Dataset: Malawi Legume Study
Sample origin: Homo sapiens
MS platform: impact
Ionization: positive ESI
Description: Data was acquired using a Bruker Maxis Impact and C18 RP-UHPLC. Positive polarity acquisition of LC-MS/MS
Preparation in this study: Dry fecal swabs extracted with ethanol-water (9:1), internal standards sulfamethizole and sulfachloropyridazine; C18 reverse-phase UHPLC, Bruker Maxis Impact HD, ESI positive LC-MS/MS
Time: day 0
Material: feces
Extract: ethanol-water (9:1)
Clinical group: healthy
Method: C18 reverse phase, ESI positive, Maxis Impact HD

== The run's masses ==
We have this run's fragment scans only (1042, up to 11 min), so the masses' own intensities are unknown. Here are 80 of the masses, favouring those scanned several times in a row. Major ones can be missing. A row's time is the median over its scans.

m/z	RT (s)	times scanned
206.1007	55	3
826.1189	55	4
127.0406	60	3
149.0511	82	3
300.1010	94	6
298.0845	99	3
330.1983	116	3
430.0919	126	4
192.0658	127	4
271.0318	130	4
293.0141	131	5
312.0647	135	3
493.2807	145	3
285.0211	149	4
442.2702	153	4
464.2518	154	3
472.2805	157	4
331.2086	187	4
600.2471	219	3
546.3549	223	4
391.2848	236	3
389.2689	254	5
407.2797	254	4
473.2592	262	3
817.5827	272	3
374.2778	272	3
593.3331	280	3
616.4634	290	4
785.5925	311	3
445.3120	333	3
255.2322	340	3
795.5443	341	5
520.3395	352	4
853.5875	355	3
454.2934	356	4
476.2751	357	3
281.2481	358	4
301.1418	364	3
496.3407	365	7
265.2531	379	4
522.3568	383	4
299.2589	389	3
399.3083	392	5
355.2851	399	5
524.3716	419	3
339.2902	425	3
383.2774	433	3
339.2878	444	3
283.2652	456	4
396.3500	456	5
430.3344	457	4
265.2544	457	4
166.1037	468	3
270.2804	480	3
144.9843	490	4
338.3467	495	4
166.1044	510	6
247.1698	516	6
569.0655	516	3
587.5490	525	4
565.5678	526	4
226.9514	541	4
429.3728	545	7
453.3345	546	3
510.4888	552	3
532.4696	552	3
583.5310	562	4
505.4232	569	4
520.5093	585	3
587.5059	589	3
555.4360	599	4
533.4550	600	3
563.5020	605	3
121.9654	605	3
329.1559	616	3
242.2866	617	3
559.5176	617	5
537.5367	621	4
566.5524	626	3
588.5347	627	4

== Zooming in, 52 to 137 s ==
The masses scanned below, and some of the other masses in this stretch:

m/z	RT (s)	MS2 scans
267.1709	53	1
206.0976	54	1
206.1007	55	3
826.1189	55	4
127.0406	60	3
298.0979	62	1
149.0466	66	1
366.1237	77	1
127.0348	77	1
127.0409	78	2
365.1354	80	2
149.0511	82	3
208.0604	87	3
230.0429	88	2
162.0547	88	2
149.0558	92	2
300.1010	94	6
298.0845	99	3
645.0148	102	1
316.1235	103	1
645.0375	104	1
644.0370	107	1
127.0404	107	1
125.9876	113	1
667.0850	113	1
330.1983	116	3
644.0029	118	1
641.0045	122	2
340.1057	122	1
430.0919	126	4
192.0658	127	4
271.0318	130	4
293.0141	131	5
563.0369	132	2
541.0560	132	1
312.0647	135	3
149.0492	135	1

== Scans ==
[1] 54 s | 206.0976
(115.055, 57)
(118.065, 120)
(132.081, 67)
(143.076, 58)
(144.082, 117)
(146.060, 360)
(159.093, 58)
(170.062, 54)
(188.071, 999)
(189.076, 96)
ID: Tentative composition C15H12N+. Possibly formed in the source. Much of the strong signal is not assigned to this ion.

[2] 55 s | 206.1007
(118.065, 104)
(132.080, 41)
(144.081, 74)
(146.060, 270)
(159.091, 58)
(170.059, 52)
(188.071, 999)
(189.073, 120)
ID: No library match. No confident formula. Low-mass fragments fit 144.081 C10H10N+, 118.065 C8H8N+.

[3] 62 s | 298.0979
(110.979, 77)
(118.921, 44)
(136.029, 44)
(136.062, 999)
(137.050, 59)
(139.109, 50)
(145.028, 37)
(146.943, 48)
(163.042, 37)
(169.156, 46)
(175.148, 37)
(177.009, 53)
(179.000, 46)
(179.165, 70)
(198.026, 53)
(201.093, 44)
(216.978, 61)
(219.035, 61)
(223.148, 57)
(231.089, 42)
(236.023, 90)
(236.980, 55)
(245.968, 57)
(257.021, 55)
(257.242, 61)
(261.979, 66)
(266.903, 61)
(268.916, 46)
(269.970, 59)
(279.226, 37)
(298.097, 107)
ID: Tentatively 5'-methylthioadenosine, CSCC1OC(n2cnc3c(N)ncnc32)C(O)C1O (C11H15N5O3S, [M+H]+). Estimated probability 0.58.
Chance of each structure for C11H15N5O3S [M+H]+: 5'-methylthioadenosine, CSCC1OC(n2cnc3c(N)ncnc32)C(O)C1O 58%; CSC1C(O)C(CO)OC1n1cnc2c(N)ncnc21 14%; CC1(n2cnc3c(N)ncnc32)OC(CO)C(O)C1S 6%; not listed 22%
Peak formulas, by exact mass: m/z 136.062 C5H6N5+; m/z 219.035 C9H7N4OS+; m/z 231.089 C11H11N4O2+; m/z 236.023 C8H6N5O2S+; m/z 298.097 C11H16N5O3S+ precursor

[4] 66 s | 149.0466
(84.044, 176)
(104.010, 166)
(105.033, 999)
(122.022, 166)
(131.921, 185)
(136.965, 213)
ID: Tentative composition C6H5N4O+. This scan alone may not settle the call. Estimated probability 0.55.
Peak formulas, by exact mass: m/z 105.033 C5H3N3+•; m/z 122.022 C4H2N4O+•

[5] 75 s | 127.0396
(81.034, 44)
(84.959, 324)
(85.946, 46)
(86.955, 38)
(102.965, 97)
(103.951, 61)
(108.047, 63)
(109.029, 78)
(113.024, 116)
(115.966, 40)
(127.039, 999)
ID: Tentative composition C6H7O3+.

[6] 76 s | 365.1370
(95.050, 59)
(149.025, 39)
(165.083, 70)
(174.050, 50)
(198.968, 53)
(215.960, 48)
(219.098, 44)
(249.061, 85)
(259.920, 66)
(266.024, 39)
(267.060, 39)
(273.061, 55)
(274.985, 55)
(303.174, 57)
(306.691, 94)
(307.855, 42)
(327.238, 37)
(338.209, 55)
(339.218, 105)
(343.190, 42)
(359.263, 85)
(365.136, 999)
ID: The ion is C20H22NaO5+. This ion alone may not settle the call.

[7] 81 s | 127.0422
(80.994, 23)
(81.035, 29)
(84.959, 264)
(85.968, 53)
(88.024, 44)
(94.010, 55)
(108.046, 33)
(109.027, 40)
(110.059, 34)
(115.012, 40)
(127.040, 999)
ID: Likely inorganic or metal-containing ion. This scan alone may not settle the call. Estimated probability 0.62.

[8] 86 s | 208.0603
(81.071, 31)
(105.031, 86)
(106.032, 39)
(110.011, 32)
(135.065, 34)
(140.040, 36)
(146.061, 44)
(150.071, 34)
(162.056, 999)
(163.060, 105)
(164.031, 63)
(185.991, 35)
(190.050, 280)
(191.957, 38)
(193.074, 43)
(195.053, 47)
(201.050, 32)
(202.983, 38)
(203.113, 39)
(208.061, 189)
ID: Likely formula C10H9NO4 ([M+H]+, ion C10H10NO4+). This scan alone may not settle the call. Estimated probability 0.88.
Peak formulas, by exact mass: m/z 146.061 C9H8NO+ (CH2O3 lost); m/z 162.056 C9H8NO2+ (CH2O2 lost); m/z 190.050 C10H8NO3+ (H2O lost); m/z 208.061 C10H10NO4+ precursor

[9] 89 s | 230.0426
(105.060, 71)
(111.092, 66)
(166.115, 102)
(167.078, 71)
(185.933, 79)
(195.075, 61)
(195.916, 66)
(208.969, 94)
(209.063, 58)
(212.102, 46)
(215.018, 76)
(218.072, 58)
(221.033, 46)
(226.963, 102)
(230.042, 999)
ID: Appears at about the same time as scan 8, and together they fit one molecule, C10H9NO4, as [M+H]+ there and [M+Na]+ here. The ion is then C10H9NNaO4+.

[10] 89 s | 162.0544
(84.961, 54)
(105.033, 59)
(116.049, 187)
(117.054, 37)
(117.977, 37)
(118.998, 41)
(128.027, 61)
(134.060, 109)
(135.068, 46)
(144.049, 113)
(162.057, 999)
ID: Tentative composition C9H8NO2+. Possibly formed in the source. Estimated probability 0.86.
Peak formulas, by exact mass: m/z 105.033 C7H5O+ (C2H3NO lost); m/z 116.049 C8H6N+ (CH2O2 lost); m/z 134.060 C8H8NO+ (CO lost); m/z 162.057 C9H8NO2+ precursor

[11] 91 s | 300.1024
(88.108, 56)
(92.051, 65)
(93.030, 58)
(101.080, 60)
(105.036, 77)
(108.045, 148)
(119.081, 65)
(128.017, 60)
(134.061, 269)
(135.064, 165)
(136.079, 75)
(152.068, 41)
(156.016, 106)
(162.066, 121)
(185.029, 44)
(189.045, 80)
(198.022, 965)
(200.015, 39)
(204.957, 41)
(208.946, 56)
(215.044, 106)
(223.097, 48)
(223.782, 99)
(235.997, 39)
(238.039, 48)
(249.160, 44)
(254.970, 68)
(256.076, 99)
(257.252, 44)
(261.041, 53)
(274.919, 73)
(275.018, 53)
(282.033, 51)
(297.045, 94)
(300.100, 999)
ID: Tentative composition C12H18N3O4S+. Estimated probability 0.59.
Peak formulas, by exact mass: m/z 108.045 C6H6NO+; m/z 119.081 C4H11N2O2+; m/z 128.017 C5H6NOS+; m/z 134.061 C8H8NO+; m/z 136.079 C5H14NOS+; m/z 156.016 C5H4N2O4+•; m/z 162.066 C8H8N3O+; m/z 198.022 C8H8NO3S+; m/z 256.076 C10H14N3O3S+ (C2H4O lost); m/z 300.100 C12H18N3O4S+ precursor

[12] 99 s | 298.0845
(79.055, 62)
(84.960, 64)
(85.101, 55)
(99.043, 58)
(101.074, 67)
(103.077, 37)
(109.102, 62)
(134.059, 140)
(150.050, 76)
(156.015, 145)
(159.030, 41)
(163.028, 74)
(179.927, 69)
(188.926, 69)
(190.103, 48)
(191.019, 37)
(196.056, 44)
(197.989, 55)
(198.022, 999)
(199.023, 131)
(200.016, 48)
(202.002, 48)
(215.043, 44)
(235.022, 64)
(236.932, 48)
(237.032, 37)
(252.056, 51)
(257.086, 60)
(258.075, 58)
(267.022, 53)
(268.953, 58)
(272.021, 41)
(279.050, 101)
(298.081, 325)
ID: Likely formula C12H15N3O4S ([M+H]+, ion C12H16N3O4S+). This scan alone may not settle the call. Estimated probability 0.71.
Peak formulas, by exact mass: m/z 85.101 C6H13+; m/z 109.102 C8H13+; m/z 198.022 C8H8NO3S+; m/z 200.016 C11H6NOS+

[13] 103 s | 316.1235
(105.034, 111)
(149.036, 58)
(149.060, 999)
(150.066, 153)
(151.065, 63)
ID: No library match. No confident formula.

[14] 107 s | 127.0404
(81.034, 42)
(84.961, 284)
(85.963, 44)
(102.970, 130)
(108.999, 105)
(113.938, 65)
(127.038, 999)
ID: Likely inorganic or metal-containing ion. This scan alone may not settle the call. Estimated probability 0.70.

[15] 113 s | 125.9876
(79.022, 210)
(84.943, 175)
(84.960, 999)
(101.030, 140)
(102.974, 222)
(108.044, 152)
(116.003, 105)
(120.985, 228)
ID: Likely iron adduct ion: FeC3H6N2+. Estimated probability 0.96.

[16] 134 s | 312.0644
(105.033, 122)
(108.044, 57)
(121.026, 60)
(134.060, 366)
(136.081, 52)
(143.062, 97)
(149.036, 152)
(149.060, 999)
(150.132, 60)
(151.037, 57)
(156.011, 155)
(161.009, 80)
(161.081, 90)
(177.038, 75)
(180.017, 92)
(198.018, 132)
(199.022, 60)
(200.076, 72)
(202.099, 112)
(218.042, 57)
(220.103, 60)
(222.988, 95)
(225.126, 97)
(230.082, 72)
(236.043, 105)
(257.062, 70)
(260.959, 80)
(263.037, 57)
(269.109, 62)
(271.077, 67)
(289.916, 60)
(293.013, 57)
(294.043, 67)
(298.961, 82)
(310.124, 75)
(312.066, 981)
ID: Likely formula C12H13N3O5S ([M+H]+, ion C12H14N3O5S+). This scan alone may not settle the call. Estimated probability 0.72.
Chance of each structure for C12H13N3O5S [M+H]+: N4-acetyl-5-hydroxysulfamethoxazole*, CC(=O)Nc1ccc(S(=O)(=O)Nc2cc(CO)on2)cc1 23%; COc1cc(NS(=O)(=O)c2ccc(NC(C)=O)cc2)no1 (in silico) 8%; N-[4-(3,5-dioxopiperazin-1-yl)sulfonylphenyl]acetamide, CC(=O)Nc1ccc(S(=O)(=O)N2CC(=O)NC(=O)C2)cc1 3%; not listed 66%
Peak formulas, by exact mass: m/z 105.033 C5H3N3+•; m/z 108.044 C6H6NO+; m/z 134.060 C8H8NO+; m/z 149.036 C7H5N2O2+; m/z 149.060 C9H9O2+; m/z 156.011 C6H6NO2S+; m/z 198.018 C3H8N3O5S+; m/z 236.043 C10H8N2O5+•; m/z 312.066 C12H14N3O5S+ precursor

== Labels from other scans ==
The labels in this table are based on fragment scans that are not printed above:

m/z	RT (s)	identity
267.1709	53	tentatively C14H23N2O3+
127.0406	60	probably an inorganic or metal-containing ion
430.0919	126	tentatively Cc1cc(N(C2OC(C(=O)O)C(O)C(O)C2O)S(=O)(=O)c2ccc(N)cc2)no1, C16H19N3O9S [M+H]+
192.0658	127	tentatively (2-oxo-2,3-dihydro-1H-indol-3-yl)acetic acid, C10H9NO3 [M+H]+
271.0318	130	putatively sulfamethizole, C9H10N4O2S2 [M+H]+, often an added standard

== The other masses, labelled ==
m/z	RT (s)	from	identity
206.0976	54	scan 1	tentatively C15H12N+ (the spectrum may be mixed)
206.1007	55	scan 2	unknown
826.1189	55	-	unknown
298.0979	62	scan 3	tentatively 5'-methylthioadenosine, C11H15N5O3S [M+H]+
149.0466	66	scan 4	tentatively C6H5N4O+
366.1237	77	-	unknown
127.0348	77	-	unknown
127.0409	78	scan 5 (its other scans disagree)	tentatively C6H7O3+
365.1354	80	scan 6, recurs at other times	probably C20H22NaO5+ (perhaps background, or a peak's tail)
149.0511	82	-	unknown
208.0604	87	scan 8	probably C10H9NO4 [M+H]+
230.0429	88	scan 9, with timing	probably [M+Na]+ of the molecule that gives 208.0604 (C10H9NO4)
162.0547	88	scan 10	tentatively C9H8NO2+
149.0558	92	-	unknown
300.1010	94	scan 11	tentatively C12H18N3O4S+
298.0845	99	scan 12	probably C12H15N3O4S [M+H]+
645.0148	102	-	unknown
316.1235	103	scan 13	unknown
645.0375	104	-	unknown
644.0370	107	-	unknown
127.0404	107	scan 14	probably an inorganic or metal-containing ion
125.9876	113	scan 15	probably an iron adduct ion
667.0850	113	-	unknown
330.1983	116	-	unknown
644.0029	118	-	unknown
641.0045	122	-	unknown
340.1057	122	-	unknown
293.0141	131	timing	probably [M+Na]+ of the molecule that gives 271.0318 (putatively sulfamethizole), often an added standard
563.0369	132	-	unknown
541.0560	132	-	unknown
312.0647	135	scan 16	probably C12H13N3O5S [M+H]+
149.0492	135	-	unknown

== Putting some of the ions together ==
- At 87 s, 2 masses probably come from one molecule, C10H9NO4: 208.0604 [M+H]+ and 230.0429 [M+Na]+.
- At 130 s, 2 masses probably come from one molecule, putatively sulfamethizole (C9H10N4O2S2), often an added standard: 271.0318 [M+H]+ and 293.0141 [M+Na]+.